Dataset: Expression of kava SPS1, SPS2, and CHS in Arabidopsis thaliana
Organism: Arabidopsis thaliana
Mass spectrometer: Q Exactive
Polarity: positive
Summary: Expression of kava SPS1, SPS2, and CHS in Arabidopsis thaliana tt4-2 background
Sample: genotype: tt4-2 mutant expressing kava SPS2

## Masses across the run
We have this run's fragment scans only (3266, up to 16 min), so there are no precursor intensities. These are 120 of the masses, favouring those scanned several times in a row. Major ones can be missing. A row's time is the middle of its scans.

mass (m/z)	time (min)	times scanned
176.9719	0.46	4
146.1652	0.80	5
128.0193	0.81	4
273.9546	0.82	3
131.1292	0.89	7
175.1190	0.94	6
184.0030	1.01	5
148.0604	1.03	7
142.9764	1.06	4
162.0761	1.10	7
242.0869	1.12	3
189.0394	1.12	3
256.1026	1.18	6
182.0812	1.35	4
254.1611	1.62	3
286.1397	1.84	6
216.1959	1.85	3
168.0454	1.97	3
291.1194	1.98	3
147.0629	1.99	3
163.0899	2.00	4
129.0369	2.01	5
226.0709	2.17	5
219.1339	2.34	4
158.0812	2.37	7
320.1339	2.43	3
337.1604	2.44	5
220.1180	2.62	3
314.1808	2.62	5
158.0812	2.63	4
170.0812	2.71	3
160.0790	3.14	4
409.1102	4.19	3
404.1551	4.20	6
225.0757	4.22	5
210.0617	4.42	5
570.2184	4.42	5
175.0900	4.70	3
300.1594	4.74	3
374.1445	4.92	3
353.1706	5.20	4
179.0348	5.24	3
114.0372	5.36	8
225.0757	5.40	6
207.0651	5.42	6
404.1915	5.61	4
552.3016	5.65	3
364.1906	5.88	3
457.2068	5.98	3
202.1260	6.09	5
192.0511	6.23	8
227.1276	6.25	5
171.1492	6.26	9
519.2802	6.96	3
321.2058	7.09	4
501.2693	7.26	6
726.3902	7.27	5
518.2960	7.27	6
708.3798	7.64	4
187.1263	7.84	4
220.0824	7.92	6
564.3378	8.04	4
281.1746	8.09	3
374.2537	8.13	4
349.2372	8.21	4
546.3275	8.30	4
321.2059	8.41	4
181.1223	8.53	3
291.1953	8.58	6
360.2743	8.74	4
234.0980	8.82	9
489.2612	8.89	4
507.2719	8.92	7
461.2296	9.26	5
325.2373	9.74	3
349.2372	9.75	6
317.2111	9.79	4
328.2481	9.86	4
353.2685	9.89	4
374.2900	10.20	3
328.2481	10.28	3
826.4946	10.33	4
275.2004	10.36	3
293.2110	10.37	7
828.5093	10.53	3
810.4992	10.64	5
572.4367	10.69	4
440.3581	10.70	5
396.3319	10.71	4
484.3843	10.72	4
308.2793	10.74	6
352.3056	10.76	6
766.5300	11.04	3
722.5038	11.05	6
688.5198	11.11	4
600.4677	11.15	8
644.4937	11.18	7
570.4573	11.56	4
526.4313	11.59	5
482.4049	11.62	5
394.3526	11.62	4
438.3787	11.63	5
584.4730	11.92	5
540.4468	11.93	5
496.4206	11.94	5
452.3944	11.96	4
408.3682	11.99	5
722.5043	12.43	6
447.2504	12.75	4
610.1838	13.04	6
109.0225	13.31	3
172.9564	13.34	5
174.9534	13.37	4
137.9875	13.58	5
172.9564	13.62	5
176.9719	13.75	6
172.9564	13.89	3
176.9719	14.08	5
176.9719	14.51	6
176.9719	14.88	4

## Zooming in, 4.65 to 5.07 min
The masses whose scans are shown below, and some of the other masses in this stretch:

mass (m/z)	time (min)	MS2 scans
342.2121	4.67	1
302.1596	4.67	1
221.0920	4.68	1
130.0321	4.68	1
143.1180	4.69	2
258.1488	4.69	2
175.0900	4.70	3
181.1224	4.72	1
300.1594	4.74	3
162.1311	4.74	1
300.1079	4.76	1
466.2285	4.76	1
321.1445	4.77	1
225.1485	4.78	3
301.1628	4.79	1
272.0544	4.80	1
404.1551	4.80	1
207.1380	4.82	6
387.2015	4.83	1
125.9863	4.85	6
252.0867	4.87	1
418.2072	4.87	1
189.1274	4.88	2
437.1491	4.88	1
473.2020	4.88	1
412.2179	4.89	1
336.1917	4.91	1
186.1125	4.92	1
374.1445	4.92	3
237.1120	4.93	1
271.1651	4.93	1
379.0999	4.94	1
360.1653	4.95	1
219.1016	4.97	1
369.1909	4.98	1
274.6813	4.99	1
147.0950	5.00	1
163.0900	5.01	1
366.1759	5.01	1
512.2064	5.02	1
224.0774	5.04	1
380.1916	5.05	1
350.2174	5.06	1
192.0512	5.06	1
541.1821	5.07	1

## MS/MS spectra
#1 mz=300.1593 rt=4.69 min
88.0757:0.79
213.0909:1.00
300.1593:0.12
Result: Likely formula C18H21NO3 ([M+H]+, ion C18H22NO3+). Likely class: Benzene and substituted derivatives.
Fragment ions:
300.1593 precursor
213.0909 C14H13O2+ (loss of C4H9NO)
88.0757 C4H10NO+

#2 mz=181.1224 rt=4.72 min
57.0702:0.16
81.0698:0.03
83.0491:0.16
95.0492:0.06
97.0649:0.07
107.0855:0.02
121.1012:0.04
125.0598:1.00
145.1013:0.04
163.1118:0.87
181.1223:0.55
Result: Likely formula C11H16O2 ([M+H]+, ion C11H17O2+).
Structure candidates for C11H16O2 [M+H]+, most likely first:
3-methyl-1-(7-oxabicyclo[2.2.1]heptan-2-yl)but-2-en-1-one, CC(C)=CC(=O)C1CC2CCC1O2 (10%)
2,2-dimethyl-5,6,7,8-tetrahydro-3H-chromen-4-one, CC1(C)CC(=O)C2=C(CCCC2)O1 (6%)
CC(C)=CC(=O)CC1CCCC1=O (in silico) (3%)
not listed (81%)
Fragment ions:
181.1223 precursor
163.1118 C11H15O+ (loss of H2O)
125.0598 C7H9O2+ (loss of C4H8)
97.0649 C6H9O+ (loss of C5H8O)
95.0492 C6H7O+ (loss of C5H10O)
83.0491 C5H7O+ (loss of C6H10O)
57.0702 C4H9+

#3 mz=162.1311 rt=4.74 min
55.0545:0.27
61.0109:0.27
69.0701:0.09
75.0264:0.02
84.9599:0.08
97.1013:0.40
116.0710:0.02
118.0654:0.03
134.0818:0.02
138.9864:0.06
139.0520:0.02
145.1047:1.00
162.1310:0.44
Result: Ion formula C8H20NS+; adduct and structure open. Likely class: Thioethers.
Fragment ions:
162.1310 precursor
145.1047 C8H17S+ (loss of NH3)
97.1013 C7H13+
69.0701 C5H9+
61.0109 C2H5S+
55.0545 C4H7+

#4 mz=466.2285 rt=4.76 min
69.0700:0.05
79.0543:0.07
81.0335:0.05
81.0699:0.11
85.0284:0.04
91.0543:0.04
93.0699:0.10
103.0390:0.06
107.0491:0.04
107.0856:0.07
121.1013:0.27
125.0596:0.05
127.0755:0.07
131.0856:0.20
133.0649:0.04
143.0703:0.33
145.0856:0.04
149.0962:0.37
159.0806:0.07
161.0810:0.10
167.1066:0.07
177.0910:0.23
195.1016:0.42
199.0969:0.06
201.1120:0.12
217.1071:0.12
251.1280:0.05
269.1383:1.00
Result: Likely formula C20H32O11 ([M+NH4]+, ion C20H36NO11+).
Fragment ions:
269.1383 C14H21O5+
251.1280 C14H19O4+
217.1071 C10H17O5+
201.1120 C10H17O4+
199.0969 C10H15O4+
195.1016 C11H15O3+
177.0910 C11H13O2+
167.1066 C10H15O2+
161.0810 C7H13O4+
159.0806 C11H11O+
149.0962 C10H13O+
143.0703 C7H11O3+
131.0856 C10H11+
127.0755 C7H11O2+
125.0596 C7H9O2+
121.1013 C9H13+
107.0856 C8H11+
107.0491 C7H7O+
103.0390 C4H7O3+
93.0699 C7H9+
91.0543 C7H7+
81.0699 C6H9+
81.0335 C5H5O+
79.0543 C6H7+
69.0700 C5H9+

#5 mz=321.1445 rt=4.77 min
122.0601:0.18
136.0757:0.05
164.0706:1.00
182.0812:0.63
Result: Ion formula C16H21N2O5+; adduct and structure open.
Fragment ions:
182.0812 C9H12NO3+
164.0706 C9H10NO2+
136.0757 C8H10NO+
122.0601 C7H8NO+

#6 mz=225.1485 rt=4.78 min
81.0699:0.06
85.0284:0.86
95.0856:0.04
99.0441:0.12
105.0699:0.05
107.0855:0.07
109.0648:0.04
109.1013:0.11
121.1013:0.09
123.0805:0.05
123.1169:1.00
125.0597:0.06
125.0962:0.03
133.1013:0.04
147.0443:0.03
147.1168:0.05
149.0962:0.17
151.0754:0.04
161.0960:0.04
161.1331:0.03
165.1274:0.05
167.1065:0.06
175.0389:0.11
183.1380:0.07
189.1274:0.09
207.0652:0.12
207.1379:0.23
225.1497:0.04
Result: Ion formula C13H21O3+; adduct and structure open.
Fragment ions:
225.1497 precursor
207.1379 C13H19O2+ (loss of H2O)
189.1274 C13H17O+ (loss of 2 H2O)
183.1380 C11H19O2+ (loss of C2H2O)
167.1065 C10H15O2+ (loss of C3H6O)
165.1274 C11H17O+ (loss of C2H4O2)
149.0962 C10H13O+ (loss of C3H8O2)
147.1168 C11H15+ (loss of C2H6O3)
133.1013 C10H13+ (loss of C3H8O3)
125.0597 C7H9O2+
123.1169 C9H15+
123.0805 C8H11O+
121.1013 C9H13+
109.1013 C8H13+
107.0855 C8H11+
105.0699 C8H9+
99.0441 C5H7O2+
95.0856 C7H11+
85.0284 C4H5O2+
81.0699 C6H9+

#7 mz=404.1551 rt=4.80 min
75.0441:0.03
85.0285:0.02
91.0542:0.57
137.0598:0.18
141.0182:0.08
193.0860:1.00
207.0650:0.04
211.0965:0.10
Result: Likely formula C17H22O10 ([M+NH4]+, ion C17H26NO10+). Likely class: Organooxygen compounds.
Structure candidates for C17H22O10 [M+NH4]+, most likely first:
O=C(Cc1ccccc1)OCC(CO)OC1OC(C(=O)O)C(O)C(O)C1O (in silico) (7%)
O=C(Cc1ccccc1)OCC(O)COC1OC(C(=O)O)C(O)C(O)C1O (in silico) (4%)
not listed (89%)
Fragment ions:
211.0965 C11H15O4+
207.0650 C11H11O4+
193.0860 C11H13O3+
141.0182 C6H5O4+
137.0598 C8H9O2+
91.0542 C7H7+

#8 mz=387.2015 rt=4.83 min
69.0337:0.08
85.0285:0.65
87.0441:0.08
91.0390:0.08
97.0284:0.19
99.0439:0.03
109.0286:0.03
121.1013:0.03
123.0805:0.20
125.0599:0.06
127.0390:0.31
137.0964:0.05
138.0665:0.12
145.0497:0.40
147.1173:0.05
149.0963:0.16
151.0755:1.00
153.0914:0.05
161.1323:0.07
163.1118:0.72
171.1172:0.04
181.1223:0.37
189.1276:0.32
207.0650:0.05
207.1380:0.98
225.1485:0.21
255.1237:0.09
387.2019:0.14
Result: Ion formula C19H31O8+; adduct and structure open.
Fragment ions:
387.2019 precursor
255.1237 C13H19O5+
225.1485 C13H21O3+
207.1380 C13H19O2+
207.0650 C11H11O4+
189.1276 C13H17O+
181.1223 C11H17O2+
171.1172 C13H15+
163.1118 C11H15O+
161.1323 C12H17+
153.0914 C9H13O2+
151.0755 C9H11O2+
149.0963 C10H13O+
147.1173 C11H15+
145.0497 C6H9O4+
137.0964 C9H13O+
127.0390 C6H7O3+
125.0599 C7H9O2+
123.0805 C8H11O+
97.0284 C5H5O2+
91.0390 C3H7O3+
87.0441 C4H7O2+
85.0285 C4H5O2+
69.0337 C4H5O+

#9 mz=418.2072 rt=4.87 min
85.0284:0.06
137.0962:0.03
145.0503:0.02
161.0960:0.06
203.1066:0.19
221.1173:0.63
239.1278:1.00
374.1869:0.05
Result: Likely formula C19H28O9 ([M+NH4]+, ion C19H32NO9+).
Structure candidates for C19H28O9 [M+NH4]+, most likely first:
CC(=O)C=CC12OC1(C)C(=O)C(OC1OC(CO)C(O)C(O)C1O)CC2(C)C (21%)
Hexose +, CC1=CC(=O)CC(C)(C)C1(O)C=CC(=O)COC1OC(CO)C(O)C(O)C1O (8%)
CC(=O)C=CC12OC1(C)C(OC1OC(CO)C(O)C(O)C1O)C(=O)CC2(C)C (in silico) (6%)
not listed (65%)
Fragment ions:
239.1278 C13H19O4+
221.1173 C13H17O3+
203.1066 C13H15O2+
161.0960 C11H13O+
85.0284 C4H5O2+

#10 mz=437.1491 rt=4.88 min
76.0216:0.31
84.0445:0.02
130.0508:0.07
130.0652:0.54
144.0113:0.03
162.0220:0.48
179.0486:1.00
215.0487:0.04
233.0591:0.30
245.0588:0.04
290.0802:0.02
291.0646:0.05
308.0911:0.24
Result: Level 2: C19H24N4O6S | [M+H]+ | O=C(O)CNC(=O)C(CS)NC(=O)CCC(NCc1c[nH]c2ccccc12)C(=O)O.
Fragment ions:
290.0802 C10H16N3O5S+
245.0588 C9H13N2O4S+
162.0220 C5H8NO3S+
144.0113 C5H6NO2S+
130.0652 C9H8N+ indolylmethyl (quinolinium)
130.0508 C5H8NO3+
84.0445 C4H6NO+
76.0216 C2H6NS+

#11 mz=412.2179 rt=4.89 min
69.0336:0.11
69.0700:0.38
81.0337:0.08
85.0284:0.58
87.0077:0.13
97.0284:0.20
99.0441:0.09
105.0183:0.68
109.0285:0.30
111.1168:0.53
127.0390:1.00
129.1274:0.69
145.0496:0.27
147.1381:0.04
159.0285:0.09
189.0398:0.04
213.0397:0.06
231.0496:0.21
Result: Likely formula C17H30O10 ([M+NH4]+, ion C17H34NO10+). Likely class: Fatty Acyls.
Fragment ions:
213.0397 C9H9O6+
159.0285 C6H7O5+
147.1381 C8H19O2+
145.0496 C6H9O4+
129.1274 C8H17O+
127.0390 C6H7O3+
111.1168 C8H15+
109.0285 C6H5O2+
105.0183 C3H5O4+
99.0441 C5H7O2+
97.0284 C5H5O2+
87.0077 C3H3O3+
85.0284 C4H5O2+
81.0337 C5H5O+
69.0700 C5H9+
69.0336 C4H5O+

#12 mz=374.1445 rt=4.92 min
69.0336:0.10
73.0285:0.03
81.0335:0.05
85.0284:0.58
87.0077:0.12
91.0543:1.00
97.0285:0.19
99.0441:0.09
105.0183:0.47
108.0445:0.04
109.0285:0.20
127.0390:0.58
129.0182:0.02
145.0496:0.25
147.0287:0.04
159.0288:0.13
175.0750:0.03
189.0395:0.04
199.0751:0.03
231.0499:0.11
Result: Tentatively O=C(O)CC(=O)OCC1OC(OCc2ccccc2)C(O)C(O)C1O or a related isomer (C16H20O9, [M+NH4]+). Likely class: Organooxygen compounds.
Fragment ions:
231.0499 C9H11O7+
189.0395 C7H9O6+
159.0288 C6H7O5+
145.0496 C6H9O4+
127.0390 C6H7O3+
109.0285 C6H5O2+
105.0183 C3H5O4+
99.0441 C5H7O2+
97.0285 C5H5O2+
91.0543 C7H7+
87.0077 C3H3O3+
85.0284 C4H5O2+
81.0335 C5H5O+
69.0336 C4H5O+

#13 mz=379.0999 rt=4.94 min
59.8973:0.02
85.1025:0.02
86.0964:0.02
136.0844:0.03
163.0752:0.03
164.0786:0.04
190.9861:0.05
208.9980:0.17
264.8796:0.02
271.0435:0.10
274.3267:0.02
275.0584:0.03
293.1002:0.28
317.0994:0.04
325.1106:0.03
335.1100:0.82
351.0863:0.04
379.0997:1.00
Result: Elutes with scan 12, and together they fit one molecule, C16H20O9, as [M+NH4]+ there and [M+Na]+ here. So this ion is probably C16H20NaO9+.
Structure candidates for C16H20O9 [M+Na]+, most likely first:
O=C(O)CC(=O)OCC1OC(OCc2ccccc2)C(O)C(O)C1O (35%)
Cc1ccc(OC2OC(COC(=O)CC(=O)O)C(O)C(O)C2O)cc1 (in silico) (5%)
not listed (60%)
Fragment ions:
379.0997 precursor
335.1100 C15H20NaO7+ (loss of CO2)
317.0994 C15H18NaO6+ (loss of CH2O3)
293.1002 C13H18NaO6+ (loss of C3H2O3)
271.0435 C9H12NaO8+

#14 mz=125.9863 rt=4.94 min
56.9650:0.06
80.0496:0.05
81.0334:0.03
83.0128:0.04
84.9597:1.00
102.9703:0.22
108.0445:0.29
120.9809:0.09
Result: Reads as calcium adduct ion (CaC3H4NO2+).

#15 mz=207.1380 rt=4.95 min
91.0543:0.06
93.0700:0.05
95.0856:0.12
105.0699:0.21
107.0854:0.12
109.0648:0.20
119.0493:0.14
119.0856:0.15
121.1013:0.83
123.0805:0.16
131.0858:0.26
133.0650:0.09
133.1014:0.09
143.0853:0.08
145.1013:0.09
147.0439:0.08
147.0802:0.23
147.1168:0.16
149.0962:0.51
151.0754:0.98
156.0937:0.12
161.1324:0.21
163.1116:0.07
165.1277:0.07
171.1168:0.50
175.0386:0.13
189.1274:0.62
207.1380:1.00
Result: Ion formula C13H19O2+; adduct and structure open.
Fragment ions:
207.1380 precursor
189.1274 C13H17O+ (loss of H2O)
171.1168 C13H15+ (loss of 2 H2O)
165.1277 C11H17O+ (loss of C2H2O)
163.1116 C11H15O+ (loss of C2H4O)
161.1324 C12H17+ (loss of CH2O2)
156.0937 C12H12+•
151.0754 C9H11O2+ (loss of C4H8)
149.0962 C10H13O+ (loss of C3H6O)
147.1168 C11H15+ (loss of C2H4O2)
147.0802 C10H11O+ (loss of C3H8O)
145.1013 C11H13+ (loss of C2H6O2)
143.0853 C11H11+
133.1014 C10H13+ (loss of C3H6O2)
133.0650 C9H9O+ (loss of C4H10O)
131.0858 C10H11+ (loss of C3H8O2)
123.0805 C8H11O+ (loss of C5H8O)
121.1013 C9H13+ (loss of C4H6O2)
119.0856 C9H11+ (loss of C4H8O2)
119.0493 C8H7O+ (loss of C5H12O)
109.0648 C7H9O+ (loss of C6H10O)
107.0854 C8H11+
105.0699 C8H9+
95.0856 C7H11+
93.0700 C7H9+
91.0543 C7H7+

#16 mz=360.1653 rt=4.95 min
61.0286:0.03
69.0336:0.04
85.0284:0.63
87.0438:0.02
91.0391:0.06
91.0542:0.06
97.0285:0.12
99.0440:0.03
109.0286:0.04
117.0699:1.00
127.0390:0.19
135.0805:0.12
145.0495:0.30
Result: Likely formula C16H22O8 ([M+NH4]+, ion C16H26NO8+).
Fragment ions:
145.0495 C6H9O4+
135.0805 C9H11O+
127.0390 C6H7O3+
117.0699 C9H9+
97.0285 C5H5O2+
91.0542 C7H7+
91.0391 C3H7O3+
85.0284 C4H5O2+
69.0336 C4H5O+

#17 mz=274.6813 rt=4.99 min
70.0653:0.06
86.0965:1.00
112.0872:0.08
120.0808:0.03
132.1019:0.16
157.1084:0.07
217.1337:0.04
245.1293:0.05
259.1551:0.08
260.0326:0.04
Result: Fragments with one fitting formula: 70.0653 C4H8N+. Formula: undetermined. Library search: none.

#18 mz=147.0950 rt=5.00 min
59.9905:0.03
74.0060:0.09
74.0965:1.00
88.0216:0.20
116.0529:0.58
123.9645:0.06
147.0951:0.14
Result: [M+H]+ of C6H14N2S, probably 1,1-diethyl-3-methylthiourea, CCN(CC)C(=S)NC. Likely class: Thioureas.
Structure candidates for C6H14N2S [M+H]+, most likely first:
1,1-diethyl-3-methylthiourea, CCN(CC)C(=S)NC (73%)
not listed (27%)
Fragment ions:
147.0951 precursor
116.0529 C5H10NS+ (loss of CH5N)
88.0216 C3H6NS+ (loss of C3H9N)
74.0965 C4H12N+ (loss of C2H3NS)
74.0060 C2H4NS+ (loss of C4H11N)

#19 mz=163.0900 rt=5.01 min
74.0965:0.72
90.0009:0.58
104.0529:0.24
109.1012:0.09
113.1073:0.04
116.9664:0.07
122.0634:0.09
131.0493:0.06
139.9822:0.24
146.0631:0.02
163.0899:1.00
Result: Likely formula C6H14N2OS ([M+H]+, ion C6H15N2OS+).
Fragment ions:
163.0899 precursor
122.0634 C4H12NOS+ (loss of C2H3N)
113.1073 C6H13N2+ (loss of H2OS)
104.0529 C4H10NS+ (loss of C2H5NO)
90.0009 C2H4NOS+ (loss of C4H11N)
74.0965 C4H12N+ (loss of C2H3NOS)

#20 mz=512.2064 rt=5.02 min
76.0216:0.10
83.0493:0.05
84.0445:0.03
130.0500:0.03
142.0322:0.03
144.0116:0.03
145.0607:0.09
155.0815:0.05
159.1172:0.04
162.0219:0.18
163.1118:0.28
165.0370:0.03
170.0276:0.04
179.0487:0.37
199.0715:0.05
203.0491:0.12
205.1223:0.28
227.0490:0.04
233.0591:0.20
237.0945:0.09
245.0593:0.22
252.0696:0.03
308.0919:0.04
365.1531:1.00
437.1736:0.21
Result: Likely formula C23H33N3O8S ([M+H]+, ion C23H34N3O8S+). Likely class: Carboxylic acids and derivatives.
Structure candidates for C23H33N3O8S [M+H]+, most likely first:
CCCC(SCC(NC(=O)CCC(N)C(=O)O)C(=O)NCC(=O)O)C1(C)OC(=O)C2=C1CCC=C2 (15%)
CC(C)(C)c1ccc(C(CC(=O)O)SCC(NC(=O)CCC(N)C(=O)O)C(=O)NCC(=O)O)cc1 (in silico) (5%)
not listed (80%)
Fragment ions:
437.1736 C21H29N2O6S+ (loss of C2H5NO2)
365.1531 C18H25N2O4S+
237.0945 C13H17O2S+
205.1223 C13H17O2+
199.0715 C8H11N2O4+
170.0276 C7H8NO2S+
163.1118 C11H15O+
162.0219 C5H8NO3S+
159.1172 C12H15+
155.0815 C7H11N2O2+
145.0607 C5H9N2O3+
83.0493 C5H7O+
76.0216 C2H6NS+

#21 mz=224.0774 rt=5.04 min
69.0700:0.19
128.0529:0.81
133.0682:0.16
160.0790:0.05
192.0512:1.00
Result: Likely formula C8H17NO2S2 ([M+H]+, ion C8H18NO2S2+).
Structure candidates for C8H17NO2S2 [M+H]+, most likely first:
COC(=S)NCCCCC[S+](C)[O-] (in silico) (19%)
not listed (81%)
Fragment ions:
192.0512 C7H14NOS2+ (loss of CH4O)
160.0790 C7H14NOS+ (loss of CH4OS)
133.0682 C6H13OS+ (loss of C2H5NOS)
128.0529 C6H10NS+
69.0700 C5H9+

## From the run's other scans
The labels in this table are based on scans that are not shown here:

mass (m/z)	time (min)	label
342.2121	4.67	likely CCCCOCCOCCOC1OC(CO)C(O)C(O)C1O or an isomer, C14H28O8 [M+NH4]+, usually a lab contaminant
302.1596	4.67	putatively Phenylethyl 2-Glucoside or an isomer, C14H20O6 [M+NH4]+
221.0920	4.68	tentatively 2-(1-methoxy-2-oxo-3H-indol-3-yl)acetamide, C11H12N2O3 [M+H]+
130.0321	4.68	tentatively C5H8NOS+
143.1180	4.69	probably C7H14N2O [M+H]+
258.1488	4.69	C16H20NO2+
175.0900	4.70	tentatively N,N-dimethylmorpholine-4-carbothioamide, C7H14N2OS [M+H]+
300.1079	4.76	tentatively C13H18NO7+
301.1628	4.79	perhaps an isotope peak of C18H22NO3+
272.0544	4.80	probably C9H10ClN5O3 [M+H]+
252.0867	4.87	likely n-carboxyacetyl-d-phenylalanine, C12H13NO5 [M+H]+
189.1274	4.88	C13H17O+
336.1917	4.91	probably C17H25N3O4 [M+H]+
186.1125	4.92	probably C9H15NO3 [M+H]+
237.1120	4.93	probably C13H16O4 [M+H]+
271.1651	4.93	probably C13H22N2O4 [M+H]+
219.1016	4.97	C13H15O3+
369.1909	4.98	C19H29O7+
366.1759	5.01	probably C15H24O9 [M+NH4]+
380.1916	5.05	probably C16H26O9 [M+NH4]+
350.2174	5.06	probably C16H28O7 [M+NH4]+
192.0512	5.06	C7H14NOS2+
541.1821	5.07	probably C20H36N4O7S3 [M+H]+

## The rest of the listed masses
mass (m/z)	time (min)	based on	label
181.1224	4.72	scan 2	probably C11H16O2 [M+H]+
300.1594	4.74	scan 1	probably C18H21NO3 [M+H]+
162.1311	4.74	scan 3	C8H20NS+
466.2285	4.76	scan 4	probably C20H32O11 [M+NH4]+
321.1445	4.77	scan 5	C16H21N2O5+
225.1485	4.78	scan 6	C13H21O3+
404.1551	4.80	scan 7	probably C17H22O10 [M+NH4]+
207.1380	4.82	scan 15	C13H19O2+
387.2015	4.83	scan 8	C19H31O8+
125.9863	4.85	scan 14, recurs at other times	probably a calcium adduct ion (perhaps background, or a peak's tail)
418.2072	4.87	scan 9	probably C19H28O9 [M+NH4]+
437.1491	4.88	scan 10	putatively O=C(O)CNC(=O)C(CS)NC(=O)CCC(NCc1c[nH]c2ccccc12)C(=O)O, C19H24N4O6S [M+H]+
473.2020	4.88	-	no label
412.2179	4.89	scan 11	probably C17H30O10 [M+NH4]+
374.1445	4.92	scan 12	tentatively O=C(O)CC(=O)OCC1OC(OCc2ccccc2)C(O)C(O)C1O or an isomer, C16H20O9 [M+NH4]+
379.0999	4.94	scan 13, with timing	probably [M+Na]+ of the molecule that gives 374.1445 (tentatively O=C(O)CC(=O)OCC1OC(OCc2ccccc2)C(O)C(O)C1O or an isomer)
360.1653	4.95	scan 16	probably C16H22O8 [M+NH4]+
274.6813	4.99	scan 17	no label
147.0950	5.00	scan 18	likely 1,1-diethyl-3-methylthiourea, C6H14N2S [M+H]+
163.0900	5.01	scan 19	probably C6H14N2OS [M+H]+
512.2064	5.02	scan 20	probably C23H33N3O8S [M+H]+
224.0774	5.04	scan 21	probably C8H17NO2S2 [M+H]+

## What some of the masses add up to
- At 4.92 min, 2 masses probably come from one molecule, tentatively O=C(O)CC(=O)OCC1OC(OCc2ccccc2)C(O)C(O)C1O or an isomer (C16H20O9): 374.1445 [M+NH4]+ and 379.0999 [M+Na]+.